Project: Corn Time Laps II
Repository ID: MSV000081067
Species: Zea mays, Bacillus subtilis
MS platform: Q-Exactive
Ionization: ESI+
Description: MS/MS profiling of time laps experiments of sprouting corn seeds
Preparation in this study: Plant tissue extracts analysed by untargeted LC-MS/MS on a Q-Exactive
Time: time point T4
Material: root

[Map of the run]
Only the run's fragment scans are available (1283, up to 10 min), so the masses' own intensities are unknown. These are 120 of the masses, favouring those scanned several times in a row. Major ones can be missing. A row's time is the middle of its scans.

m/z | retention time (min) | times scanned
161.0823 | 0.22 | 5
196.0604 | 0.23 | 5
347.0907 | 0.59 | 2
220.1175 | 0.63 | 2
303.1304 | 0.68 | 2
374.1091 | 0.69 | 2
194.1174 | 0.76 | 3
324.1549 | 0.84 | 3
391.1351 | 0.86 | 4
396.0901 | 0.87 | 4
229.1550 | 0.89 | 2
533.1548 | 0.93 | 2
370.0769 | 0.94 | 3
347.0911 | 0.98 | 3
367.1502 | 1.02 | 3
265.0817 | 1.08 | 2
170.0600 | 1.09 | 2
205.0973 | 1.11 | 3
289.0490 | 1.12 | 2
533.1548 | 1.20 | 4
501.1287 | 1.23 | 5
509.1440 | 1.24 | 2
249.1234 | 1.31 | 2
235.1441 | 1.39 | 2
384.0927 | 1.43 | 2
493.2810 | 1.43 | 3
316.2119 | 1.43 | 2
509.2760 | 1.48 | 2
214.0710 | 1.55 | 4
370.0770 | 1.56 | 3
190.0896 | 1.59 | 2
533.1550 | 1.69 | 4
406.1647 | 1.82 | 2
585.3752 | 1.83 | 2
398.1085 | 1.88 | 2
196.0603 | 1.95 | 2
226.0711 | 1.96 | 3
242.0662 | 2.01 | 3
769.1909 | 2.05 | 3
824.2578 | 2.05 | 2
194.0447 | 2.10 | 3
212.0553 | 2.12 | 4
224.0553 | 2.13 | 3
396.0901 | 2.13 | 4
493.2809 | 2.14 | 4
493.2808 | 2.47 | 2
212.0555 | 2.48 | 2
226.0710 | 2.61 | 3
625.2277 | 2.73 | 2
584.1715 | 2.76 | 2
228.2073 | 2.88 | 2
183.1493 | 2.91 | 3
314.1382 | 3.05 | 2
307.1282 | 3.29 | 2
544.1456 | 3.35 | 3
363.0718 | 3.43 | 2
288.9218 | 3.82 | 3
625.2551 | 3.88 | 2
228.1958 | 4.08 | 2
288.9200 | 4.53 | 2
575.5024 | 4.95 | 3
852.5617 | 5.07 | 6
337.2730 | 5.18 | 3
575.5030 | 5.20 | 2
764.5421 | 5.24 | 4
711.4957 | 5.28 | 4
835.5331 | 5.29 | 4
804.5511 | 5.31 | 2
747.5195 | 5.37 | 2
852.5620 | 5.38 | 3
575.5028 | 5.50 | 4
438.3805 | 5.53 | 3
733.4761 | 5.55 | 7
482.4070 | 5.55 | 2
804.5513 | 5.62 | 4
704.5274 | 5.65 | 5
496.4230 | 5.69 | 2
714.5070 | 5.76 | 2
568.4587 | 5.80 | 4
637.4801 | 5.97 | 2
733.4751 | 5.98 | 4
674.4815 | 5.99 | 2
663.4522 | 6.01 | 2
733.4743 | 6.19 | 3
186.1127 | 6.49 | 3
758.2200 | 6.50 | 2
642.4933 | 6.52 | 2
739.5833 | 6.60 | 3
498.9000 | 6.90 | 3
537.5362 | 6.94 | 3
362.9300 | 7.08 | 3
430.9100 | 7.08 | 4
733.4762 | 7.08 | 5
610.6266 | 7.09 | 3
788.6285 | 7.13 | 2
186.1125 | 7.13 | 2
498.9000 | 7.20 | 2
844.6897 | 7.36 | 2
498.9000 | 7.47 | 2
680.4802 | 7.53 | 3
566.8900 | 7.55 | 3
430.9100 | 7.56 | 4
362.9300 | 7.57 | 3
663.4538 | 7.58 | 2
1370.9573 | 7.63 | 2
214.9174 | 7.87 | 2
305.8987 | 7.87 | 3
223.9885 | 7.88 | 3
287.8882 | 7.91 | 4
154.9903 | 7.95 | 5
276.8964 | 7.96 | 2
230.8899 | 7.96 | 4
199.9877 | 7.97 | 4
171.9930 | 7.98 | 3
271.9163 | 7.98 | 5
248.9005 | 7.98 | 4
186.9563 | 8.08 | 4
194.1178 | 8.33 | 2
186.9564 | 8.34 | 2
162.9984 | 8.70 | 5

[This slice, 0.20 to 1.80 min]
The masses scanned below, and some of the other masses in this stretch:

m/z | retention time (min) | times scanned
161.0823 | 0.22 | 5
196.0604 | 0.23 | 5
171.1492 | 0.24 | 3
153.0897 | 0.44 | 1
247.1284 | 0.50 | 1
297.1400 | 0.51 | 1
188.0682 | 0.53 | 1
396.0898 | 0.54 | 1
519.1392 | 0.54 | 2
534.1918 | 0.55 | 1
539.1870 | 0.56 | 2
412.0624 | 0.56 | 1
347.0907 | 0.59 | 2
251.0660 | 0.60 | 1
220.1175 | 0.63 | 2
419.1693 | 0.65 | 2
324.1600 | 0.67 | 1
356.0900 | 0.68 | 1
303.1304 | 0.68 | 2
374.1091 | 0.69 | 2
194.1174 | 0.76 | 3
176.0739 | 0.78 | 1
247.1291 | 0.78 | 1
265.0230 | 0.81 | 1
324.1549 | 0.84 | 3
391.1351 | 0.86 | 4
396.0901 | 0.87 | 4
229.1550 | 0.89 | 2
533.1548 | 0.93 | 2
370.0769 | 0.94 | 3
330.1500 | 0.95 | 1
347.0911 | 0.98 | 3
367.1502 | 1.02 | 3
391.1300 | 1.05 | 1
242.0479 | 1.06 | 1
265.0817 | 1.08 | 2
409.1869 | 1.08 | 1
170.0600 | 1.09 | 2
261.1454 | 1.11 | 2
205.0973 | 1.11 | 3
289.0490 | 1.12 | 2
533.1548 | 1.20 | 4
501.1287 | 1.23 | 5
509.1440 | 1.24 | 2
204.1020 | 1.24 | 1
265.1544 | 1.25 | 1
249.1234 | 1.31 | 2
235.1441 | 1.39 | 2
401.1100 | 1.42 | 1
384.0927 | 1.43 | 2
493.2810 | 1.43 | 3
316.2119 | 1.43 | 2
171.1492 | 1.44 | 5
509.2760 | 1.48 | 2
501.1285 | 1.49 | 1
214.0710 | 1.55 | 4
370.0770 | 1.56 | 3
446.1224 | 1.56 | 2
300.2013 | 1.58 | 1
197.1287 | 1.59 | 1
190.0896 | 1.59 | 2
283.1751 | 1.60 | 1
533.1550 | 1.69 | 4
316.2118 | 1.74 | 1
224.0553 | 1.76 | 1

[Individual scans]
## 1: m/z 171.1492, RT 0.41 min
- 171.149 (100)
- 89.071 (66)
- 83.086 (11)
Ion C9H19N2O+, likely [M+H]+ of C9H18N2O; structure open.
Assigned peaks:
83.086 C6H11+ (loss of C3H8N2O)
89.071 C3H9N2O+ (loss of C6H10)
171.149 C9H19N2O+ precursor
Ranked candidates for C9H18N2O [M+H]+:
2-amino-N-cyclohexylpropanamide, CC(N)C(=O)NC1CCCCC1 (4%)
2-(methylamino)-N-(1-methylcyclopentyl)acetamide, CNCC(=O)NC1(C)CCCC1 (4%)
1-Cyclohexyl-3-ethylurea, CCNC(=O)NC1CCCCC1 (4%)
something else (88%)

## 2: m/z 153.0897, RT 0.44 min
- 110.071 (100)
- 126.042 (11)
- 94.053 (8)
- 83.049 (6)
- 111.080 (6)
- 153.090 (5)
Ion C9H13O2+, likely [M+H]+ of C9H12O2; structure open.

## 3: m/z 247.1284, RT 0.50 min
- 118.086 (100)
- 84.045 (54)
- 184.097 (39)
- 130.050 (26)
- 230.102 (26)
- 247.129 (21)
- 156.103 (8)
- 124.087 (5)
[M+H]+ of C10H18N2O5, probably gamma-glutamylvaline, CC(C)C(NC(=O)CCC(N)C(=O)O)C(=O)O. Class: Carboxylic acids and derivatives.
Assigned peaks:
84.045 C4H6NO+
118.086 C5H12NO2+ (piece *NC(C(=O)O)C(C)C)
130.050 C5H8NO3+ (piece *C(=O)CCC(N)C(=O)O)
156.103 C8H14NO2+ (loss of C2H5NO3)
184.097 C9H14NO3+ (loss of CH5NO2)
230.102 C10H16NO5+ (loss of NH3)
247.129 C10H19N2O5+ precursor
Ranked candidates for C10H18N2O5 [M+H]+:
gamma-glutamylvaline, CC(C)C(NC(=O)CCC(N)C(=O)O)C(=O)O (72%)
2-amino-5-[[(1S)-1-carboxybutyl]amino]-5-oxopentanoic acid, CCCC(NC(=O)CCC(N)C(=O)O)C(=O)O (8%)
something else (20%)

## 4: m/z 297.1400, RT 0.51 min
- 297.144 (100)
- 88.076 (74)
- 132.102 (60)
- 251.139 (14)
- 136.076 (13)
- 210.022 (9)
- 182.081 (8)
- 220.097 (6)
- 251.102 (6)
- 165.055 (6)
Small ions: 88.076 C4H10NO+.

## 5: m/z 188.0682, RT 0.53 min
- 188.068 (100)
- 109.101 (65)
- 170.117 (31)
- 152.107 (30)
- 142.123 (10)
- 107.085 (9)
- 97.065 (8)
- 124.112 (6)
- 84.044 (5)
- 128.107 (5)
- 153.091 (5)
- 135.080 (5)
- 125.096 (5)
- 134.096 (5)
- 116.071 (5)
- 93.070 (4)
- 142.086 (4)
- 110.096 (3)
Composition C9H11NNaO2+; not identified further. This ion alone may not settle the call.

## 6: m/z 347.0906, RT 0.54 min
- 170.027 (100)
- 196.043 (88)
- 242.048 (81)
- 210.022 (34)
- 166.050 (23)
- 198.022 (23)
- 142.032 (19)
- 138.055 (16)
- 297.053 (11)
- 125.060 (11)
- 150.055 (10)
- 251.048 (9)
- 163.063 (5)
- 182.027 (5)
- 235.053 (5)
Ion C13H19N2O7S+, likely [M+H]+ of C13H18N2O7S; structure open.
Assigned peaks:
125.060 C7H9O2+
138.055 C7H8NO2+
142.032 C6H8NOS+
150.055 C8H8NO2+
166.050 C8H8NO3+
170.027 C7H8NO2S+
182.027 C8H8NO2S+
196.043 C9H10NO2S+
198.022 C8H8NO3S+
210.022 C9H8NO3S+
235.053 C11H11N2O2S+
242.048 C10H12NO4S+
251.048 C11H11N2O3S+
297.053 C12H13N2O5S+

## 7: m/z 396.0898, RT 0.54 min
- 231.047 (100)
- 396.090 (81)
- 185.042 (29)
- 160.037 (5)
Likely DIMBOA + O-Hex, COc1ccc2c(c1)OC(OC1OC(CO)C(O)C(O)C1O)C(=O)N2O or a close isomer (C15H19NO10, [M+Na]+). Class: Organooxygen compounds.
Assigned peaks:
160.037 C7H7NNaO2+
185.042 C6H10NaO5+
231.047 C7H12NaO7+
396.090 C15H19NNaO10+ precursor

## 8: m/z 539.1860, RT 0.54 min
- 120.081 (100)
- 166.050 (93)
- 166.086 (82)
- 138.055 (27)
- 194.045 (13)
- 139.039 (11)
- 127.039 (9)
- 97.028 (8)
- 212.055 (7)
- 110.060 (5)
Candidate ion formulas, none certain: C24H31N2O12+ 0.16. Small ions: 139.039 C7H7O3+, 138.055 C7H8NO2+, 127.039 C6H7O3+, 120.081 C8H10N+, 97.028 C5H5O2+. Often a marker: 120.081 (phenylalanine immonium); isomers are possible.

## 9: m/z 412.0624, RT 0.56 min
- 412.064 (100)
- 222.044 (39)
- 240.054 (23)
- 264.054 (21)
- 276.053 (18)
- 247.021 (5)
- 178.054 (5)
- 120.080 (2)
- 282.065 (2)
Comes out with scan 7, and together they fit one molecule, C15H19NO10, as [M+Na]+ there and [M+K]+ here. From this scan alone: Candidate ion formulas, none certain: C16H18N3O6S2+ 0.21.

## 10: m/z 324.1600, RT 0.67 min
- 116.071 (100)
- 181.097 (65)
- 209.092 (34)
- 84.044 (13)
Small ions: 116.071 C5H10NO2+, 84.044 C4H6NO+.

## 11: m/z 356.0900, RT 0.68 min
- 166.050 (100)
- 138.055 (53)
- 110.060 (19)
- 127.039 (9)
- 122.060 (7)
Candidate ion formulas, none certain: C15H19NO7P+ 0.71; C22H14NO4+ 0.14. Top candidate: [M+H]+ of C15H18NO7P. Under C15H19NO7P+: fragment formulas: 166.050 C8H8NO3+, 138.055 C7H8NO2+, 127.039 C6H7O3+, 122.060 C7H8NO+, 110.060 C6H8NO+.

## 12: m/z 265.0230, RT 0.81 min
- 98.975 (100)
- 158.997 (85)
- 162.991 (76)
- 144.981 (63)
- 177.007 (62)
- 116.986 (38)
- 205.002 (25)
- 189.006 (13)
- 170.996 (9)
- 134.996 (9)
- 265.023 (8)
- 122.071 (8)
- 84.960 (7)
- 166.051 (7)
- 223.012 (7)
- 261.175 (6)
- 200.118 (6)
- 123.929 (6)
Reads as calcium adduct ion (CaC7H13O8+).

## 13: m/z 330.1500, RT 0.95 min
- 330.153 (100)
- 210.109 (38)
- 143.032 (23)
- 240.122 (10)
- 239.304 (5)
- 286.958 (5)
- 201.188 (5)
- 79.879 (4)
Ion C13H25NNaO7+, likely [M+Na]+ of C13H25NO7; structure open.
Assigned peaks:
143.032 C4H8NaO4+
210.109 C9H17NNaO3+
240.122 C12H18NO4+
330.153 C13H25NNaO7+ precursor

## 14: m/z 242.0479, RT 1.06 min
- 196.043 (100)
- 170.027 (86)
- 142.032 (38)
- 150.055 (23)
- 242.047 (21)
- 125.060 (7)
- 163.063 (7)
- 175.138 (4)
Best ion formula, uncertain: C10H12NO4S+.
Assigned peaks:
125.060 C7H9O2+
142.032 C6H8NOS+
150.055 C8H8NO2+ (loss of C2H4O2S)
170.027 C7H8NO2S+ (loss of C3H4O2)
196.043 C9H10NO2S+ (loss of CH2O2)
242.047 C10H12NO4S+ precursor

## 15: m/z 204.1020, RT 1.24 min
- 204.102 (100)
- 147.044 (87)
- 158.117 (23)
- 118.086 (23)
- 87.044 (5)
Composition C12H14NO2+; not identified further.
Assigned peaks:
87.044 C4H7O2+
147.044 C9H7O2+ (loss of C3H7N)
204.102 C12H14NO2+ precursor

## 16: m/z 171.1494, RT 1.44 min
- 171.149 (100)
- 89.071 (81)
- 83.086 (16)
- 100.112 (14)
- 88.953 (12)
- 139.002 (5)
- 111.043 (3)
Ion C9H19N2O+, likely [M+H]+ of C9H18N2O; structure open.
Assigned peaks:
83.086 C6H11+ (loss of C3H8N2O)
89.071 C3H9N2O+ (loss of C6H10)
100.112 C6H14N+ (loss of C3H5NO)
171.149 C9H19N2O+ precursor
Ranked candidates for C9H18N2O [M+H]+:
2-amino-N-cyclohexylpropanamide, CC(N)C(=O)NC1CCCCC1 (4%)
2-(methylamino)-N-(1-methylcyclopentyl)acetamide, CNCC(=O)NC1(C)CCCC1 (4%)
1-Cyclohexyl-3-ethylurea, CCNC(=O)NC1CCCCC1 (4%)
something else (88%)

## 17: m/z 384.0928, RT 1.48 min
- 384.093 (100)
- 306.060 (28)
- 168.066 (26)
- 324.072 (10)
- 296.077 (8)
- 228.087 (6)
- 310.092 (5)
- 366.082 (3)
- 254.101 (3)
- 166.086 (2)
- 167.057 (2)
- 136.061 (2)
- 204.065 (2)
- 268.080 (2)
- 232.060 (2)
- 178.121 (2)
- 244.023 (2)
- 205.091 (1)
Formula C16H17NO10 ([M+H]+), rings plus double bonds: 9. No structure assigned.
Assigned peaks:
136.061 C4H10NO4+
166.086 C9H12NO2+
168.066 C8H10NO3+
204.065 C11H10NO3+
228.087 C10H14NO5+
232.060 C12H10NO4+
268.080 C12H14NO6+
296.077 C13H14NO7+ (loss of C3H4O3)
306.060 C14H12NO7+ (loss of C2H6O3)
310.092 C14H16NO7+ (loss of C2H2O3)
324.072 C14H14NO8+ (loss of C2H4O2)
366.082 C16H16NO9+ (loss of H2O)
384.093 C16H18NO10+ precursor

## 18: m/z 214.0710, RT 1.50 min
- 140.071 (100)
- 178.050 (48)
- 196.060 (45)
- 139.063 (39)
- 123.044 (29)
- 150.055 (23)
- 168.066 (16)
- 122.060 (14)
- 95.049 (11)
Ion C9H12NO5+, likely [M+H]+ of C9H11NO5; structure open.
Assigned peaks:
95.049 C6H7O+
122.060 C7H8NO+ (loss of C2H4O4)
123.044 C7H7O2+ (loss of C2H5NO3)
139.063 C7H9NO2+•
140.071 C7H10NO2+ (loss of C2H2O3)
150.055 C8H8NO2+ (loss of CH2O2 + H2O)
168.066 C8H10NO3+ (loss of CH2O2)
178.050 C9H8NO3+ (loss of 2 H2O)
196.060 C9H10NO4+ (loss of H2O)

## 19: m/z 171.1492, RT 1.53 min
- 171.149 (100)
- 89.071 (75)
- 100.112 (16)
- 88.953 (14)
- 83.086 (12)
Ion C9H19N2O+, likely [M+H]+ of C9H18N2O; structure open.
Assigned peaks:
83.086 C6H11+ (loss of C3H8N2O)
89.071 C3H9N2O+ (loss of C6H10)
100.112 C6H14N+ (loss of C3H5NO)
171.149 C9H19N2O+ precursor
Ranked candidates for C9H18N2O [M+H]+:
2-amino-N-cyclohexylpropanamide, CC(N)C(=O)NC1CCCCC1 (4%)
2-(methylamino)-N-(1-methylcyclopentyl)acetamide, CNCC(=O)NC1(C)CCCC1 (4%)
1-Cyclohexyl-3-ethylurea, CCNC(=O)NC1CCCCC1 (4%)
something else (88%)

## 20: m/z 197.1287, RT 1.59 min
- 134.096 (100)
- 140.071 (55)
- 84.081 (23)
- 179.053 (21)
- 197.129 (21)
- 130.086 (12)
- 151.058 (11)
Composition C10H17N2O2+; not identified further. Class: Carboxylic acids and derivatives. May be an in-source fragment.
Assigned peaks:
84.081 C5H10N+
130.086 C6H12NO2+ (loss of C4H5N)
134.096 C9H12N+ (loss of CH5NO2)
140.071 C7H10NO2+ (loss of C3H7N)
197.129 C10H17N2O2+ precursor

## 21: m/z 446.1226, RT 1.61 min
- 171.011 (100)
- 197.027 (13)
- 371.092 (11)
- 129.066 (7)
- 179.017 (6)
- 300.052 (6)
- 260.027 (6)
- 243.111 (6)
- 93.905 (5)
Ion C17H24N3O9S+, likely [M+H]+ of C17H23N3O9S; structure open. Class: Carboxylic acids and derivatives.
Assigned peaks:
129.066 C5H9N2O2+
171.011 C7H7O3S+
179.017 C9H7O2S+
197.027 C9H9O3S+
300.052 C15H10NO6+
371.092 C15H19N2O7S+ (loss of C2H5NO2)
Ranked candidates for C17H23N3O9S [M+H]+:
COc1cc(O)cc(SCC(NC(=O)CCC(N)C(=O)O)C(=O)NCC(=O)O)c1O (7%)
Cc1c(O)cc(O)c(O)c1SCC(NC(=O)CCC(N)C(=O)O)C(=O)NCC(=O)O (in silico) (4%)
Cc1cc(O)c(O)c(O)c1SCC(NC(=O)CCC(N)C(=O)O)C(=O)NCC(=O)O (in silico) (4%)
Cc1c(SCC(NC(=O)CCC(N)C(=O)O)C(=O)NCC(=O)O)cc(O)c(O)c1O (in silico) (3%)
something else (82%)

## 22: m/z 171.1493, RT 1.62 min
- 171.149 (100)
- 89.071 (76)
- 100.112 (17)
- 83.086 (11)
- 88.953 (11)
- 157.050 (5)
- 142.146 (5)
Ion C9H19N2O+, likely [M+H]+ of C9H18N2O; structure open.
Assigned peaks:
83.086 C6H11+ (loss of C3H8N2O)
89.071 C3H9N2O+ (loss of C6H10)
100.112 C6H14N+ (loss of C3H5NO)
171.149 C9H19N2O+ precursor
Ranked candidates for C9H18N2O [M+H]+:
2-amino-N-cyclohexylpropanamide, CC(N)C(=O)NC1CCCCC1 (4%)
2-(methylamino)-N-(1-methylcyclopentyl)acetamide, CNCC(=O)NC1(C)CCCC1 (4%)
1-Cyclohexyl-3-ethylurea, CCNC(=O)NC1CCCCC1 (4%)
something else (88%)

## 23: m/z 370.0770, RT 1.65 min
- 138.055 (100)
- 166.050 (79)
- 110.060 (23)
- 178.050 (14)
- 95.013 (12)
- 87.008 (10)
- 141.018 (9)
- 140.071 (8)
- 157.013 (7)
Composition C15H16NO10+; not identified further.
Assigned peaks:
87.008 C3H3O3+
95.013 C5H3O2+
110.060 C6H8NO+
138.055 C7H8NO2+
140.071 C7H10NO2+
141.018 C6H5O4+
157.013 C6H5O5+
166.050 C8H8NO3+
178.050 C9H8NO3+

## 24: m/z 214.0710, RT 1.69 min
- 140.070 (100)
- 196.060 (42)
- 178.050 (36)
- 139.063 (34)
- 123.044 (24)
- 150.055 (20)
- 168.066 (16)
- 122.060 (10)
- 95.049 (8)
Ion C9H12NO5+, likely [M+H]+ of C9H11NO5; structure open.
Assigned peaks:
95.049 C6H7O+
122.060 C7H8NO+ (loss of C2H4O4)
123.044 C7H7O2+ (loss of C2H5NO3)
139.063 C7H9NO2+•
140.070 C7H10NO2+ (loss of C2H2O3)
150.055 C8H8NO2+ (loss of CH2O2 + H2O)
168.066 C8H10NO3+ (loss of CH2O2)
178.050 C9H8NO3+ (loss of 2 H2O)
196.060 C9H10NO4+ (loss of H2O)

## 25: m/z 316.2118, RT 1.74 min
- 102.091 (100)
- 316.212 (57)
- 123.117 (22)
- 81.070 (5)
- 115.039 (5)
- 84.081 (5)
Ion C16H30NO5+, likely [M+H]+ of C16H29NO5; structure open. Class: Fatty Acyls.
Assigned peaks:
81.070 C6H9+
84.081 C5H10N+
102.091 C5H12NO+
115.039 C5H7O3+
123.117 C9H15+
316.212 C16H30NO5+ precursor
Ranked candidates for C16H29NO5 [M+H]+:
COC(=O)CCC(=O)OCCN1C(C)(C)CC(O)CC1(C)C (11%)
CC1(C)CC(OC(=O)CCCC(=O)O)CC(C)(C)N1CCO (in silico) (3%)
COC(=O)CCC(=O)OC1CC(C)(C)N(CCO)C(C)(C)C1 (in silico) (3%)
something else (83%)

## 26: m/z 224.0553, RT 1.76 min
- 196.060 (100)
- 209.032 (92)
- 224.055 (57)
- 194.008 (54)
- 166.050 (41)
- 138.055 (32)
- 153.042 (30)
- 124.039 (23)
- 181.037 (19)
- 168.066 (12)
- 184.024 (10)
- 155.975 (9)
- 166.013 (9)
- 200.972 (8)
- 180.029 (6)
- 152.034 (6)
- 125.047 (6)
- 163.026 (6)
Best ion formula, uncertain: C10H10NO5+.
Assigned peaks:
124.039 C6H6NO2+
138.055 C7H8NO2+ (loss of C3H2O3)
152.034 C7H6NO3+ (loss of C3H4O2)
153.042 C7H7NO3+•
166.013 C7H4NO4+ (loss of C3H6O)
166.050 C8H8NO3+ (loss of C2H2O2)
168.066 C8H10NO3+ (loss of C2O2)
180.029 C8H6NO4+ (loss of C2H4O)
181.037 C8H7NO4+•
184.024 C7H6NO5+ (loss of C3H4)
196.060 C9H10NO4+ (loss of CO)
209.032 C9H7NO5+•
224.055 C10H10NO5+ precursor

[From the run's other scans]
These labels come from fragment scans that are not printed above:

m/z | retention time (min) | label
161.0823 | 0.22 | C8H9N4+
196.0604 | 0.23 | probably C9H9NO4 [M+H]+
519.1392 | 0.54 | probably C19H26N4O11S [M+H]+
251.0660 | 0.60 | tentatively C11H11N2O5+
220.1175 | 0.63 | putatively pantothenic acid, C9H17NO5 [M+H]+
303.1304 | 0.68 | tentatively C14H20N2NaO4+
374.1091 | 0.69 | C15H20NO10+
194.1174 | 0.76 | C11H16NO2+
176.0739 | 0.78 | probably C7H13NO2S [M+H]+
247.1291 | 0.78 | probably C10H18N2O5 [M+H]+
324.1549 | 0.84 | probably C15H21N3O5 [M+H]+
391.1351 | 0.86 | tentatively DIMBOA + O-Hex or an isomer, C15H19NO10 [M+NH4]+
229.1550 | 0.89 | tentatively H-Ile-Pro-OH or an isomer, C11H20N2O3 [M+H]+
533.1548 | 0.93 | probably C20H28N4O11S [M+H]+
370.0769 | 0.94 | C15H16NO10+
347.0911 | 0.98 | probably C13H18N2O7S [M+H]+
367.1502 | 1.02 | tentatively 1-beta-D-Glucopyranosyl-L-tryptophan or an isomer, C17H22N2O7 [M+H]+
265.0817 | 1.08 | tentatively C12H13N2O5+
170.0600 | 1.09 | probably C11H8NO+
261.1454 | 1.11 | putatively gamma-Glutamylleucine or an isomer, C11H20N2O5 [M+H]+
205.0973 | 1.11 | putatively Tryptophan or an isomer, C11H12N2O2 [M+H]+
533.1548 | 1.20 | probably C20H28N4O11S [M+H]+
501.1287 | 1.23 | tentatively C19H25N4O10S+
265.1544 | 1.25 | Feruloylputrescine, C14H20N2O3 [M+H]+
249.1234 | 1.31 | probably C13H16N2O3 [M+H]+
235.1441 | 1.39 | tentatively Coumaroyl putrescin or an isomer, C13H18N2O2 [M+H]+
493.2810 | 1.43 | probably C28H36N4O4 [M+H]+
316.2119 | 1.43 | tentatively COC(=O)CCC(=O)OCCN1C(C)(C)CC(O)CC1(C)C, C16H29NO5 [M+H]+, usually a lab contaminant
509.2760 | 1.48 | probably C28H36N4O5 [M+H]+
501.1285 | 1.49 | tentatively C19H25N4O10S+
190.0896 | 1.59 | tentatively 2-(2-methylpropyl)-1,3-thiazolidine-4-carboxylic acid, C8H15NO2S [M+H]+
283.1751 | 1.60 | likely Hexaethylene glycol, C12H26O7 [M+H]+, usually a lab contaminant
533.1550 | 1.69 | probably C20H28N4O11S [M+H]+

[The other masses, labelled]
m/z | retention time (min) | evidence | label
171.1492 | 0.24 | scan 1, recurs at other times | probably C9H18N2O [M+H]+ (perhaps background, or a peak's tail)
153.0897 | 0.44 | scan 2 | probably C9H12O2 [M+H]+
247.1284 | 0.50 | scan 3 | likely gamma-glutamylvaline, C10H18N2O5 [M+H]+
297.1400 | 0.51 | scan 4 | not assigned
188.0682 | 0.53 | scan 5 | probably C9H11NNaO2+
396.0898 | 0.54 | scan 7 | likely DIMBOA + O-Hex or an isomer, C15H19NO10 [M+Na]+
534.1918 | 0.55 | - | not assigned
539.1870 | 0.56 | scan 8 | not assigned
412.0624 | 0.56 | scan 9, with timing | probably [M+K]+ of the molecule that gives 396.0898 (likely DIMBOA + O-Hex or an isomer)
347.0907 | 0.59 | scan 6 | probably C13H18N2O7S [M+H]+
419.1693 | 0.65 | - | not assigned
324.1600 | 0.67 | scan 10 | not assigned
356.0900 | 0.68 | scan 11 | not assigned
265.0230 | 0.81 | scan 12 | probably a calcium adduct ion
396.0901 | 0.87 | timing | probably [M+Na]+ of the molecule that gives 391.1351 (tentatively DIMBOA + O-Hex or an isomer)
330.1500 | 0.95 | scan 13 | probably C13H25NO7 [M+Na]+
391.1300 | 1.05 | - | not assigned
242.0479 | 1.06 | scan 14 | tentatively C10H12NO4S+
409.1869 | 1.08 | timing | probably [2M+H]+ of the molecule that gives 205.0973 (putatively Tryptophan or an isomer)
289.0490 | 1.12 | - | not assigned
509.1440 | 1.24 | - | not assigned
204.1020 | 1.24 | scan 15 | C12H14NO2+
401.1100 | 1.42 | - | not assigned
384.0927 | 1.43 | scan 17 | probably C16H17NO10 [M+H]+
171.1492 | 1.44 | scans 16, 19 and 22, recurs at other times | probably C9H18N2O [M+H]+ (perhaps background, or a peak's tail)
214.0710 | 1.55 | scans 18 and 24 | probably C9H11NO5 [M+H]+
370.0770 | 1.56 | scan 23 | C15H16NO10+
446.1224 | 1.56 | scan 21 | probably C17H23N3O9S [M+H]+
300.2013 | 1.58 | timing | probably [M+NH4]+ of the molecule that gives 283.1751 (likely Hexaethylene glycol), usually a lab contaminant
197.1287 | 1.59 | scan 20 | C10H17N2O2+
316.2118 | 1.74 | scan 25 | probably C16H29NO5 [M+H]+
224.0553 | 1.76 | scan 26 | tentatively C10H10NO5+

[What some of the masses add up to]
- At 0.54 min, 2 masses probably come from one molecule, likely DIMBOA + O-Hex or an isomer (C15H19NO10): 396.0898 [M+Na]+ and 412.0624 [M+K]+.
- At 0.86 min, 2 masses probably come from one molecule, tentatively DIMBOA + O-Hex or an isomer (C15H19NO10): 391.1351 [M+NH4]+ and 396.0901 [M+Na]+.
- At 1.11 min, 2 masses probably come from one molecule, putatively Tryptophan or an isomer (C11H12N2O2): 205.0973 [M+H]+ and 409.1869 [2M+H]+.
- At 1.60 min, 2 masses probably come from one molecule, likely Hexaethylene glycol (C12H26O7), usually a lab contaminant: 283.1751 [M+H]+ and 300.2013 [M+NH4]+.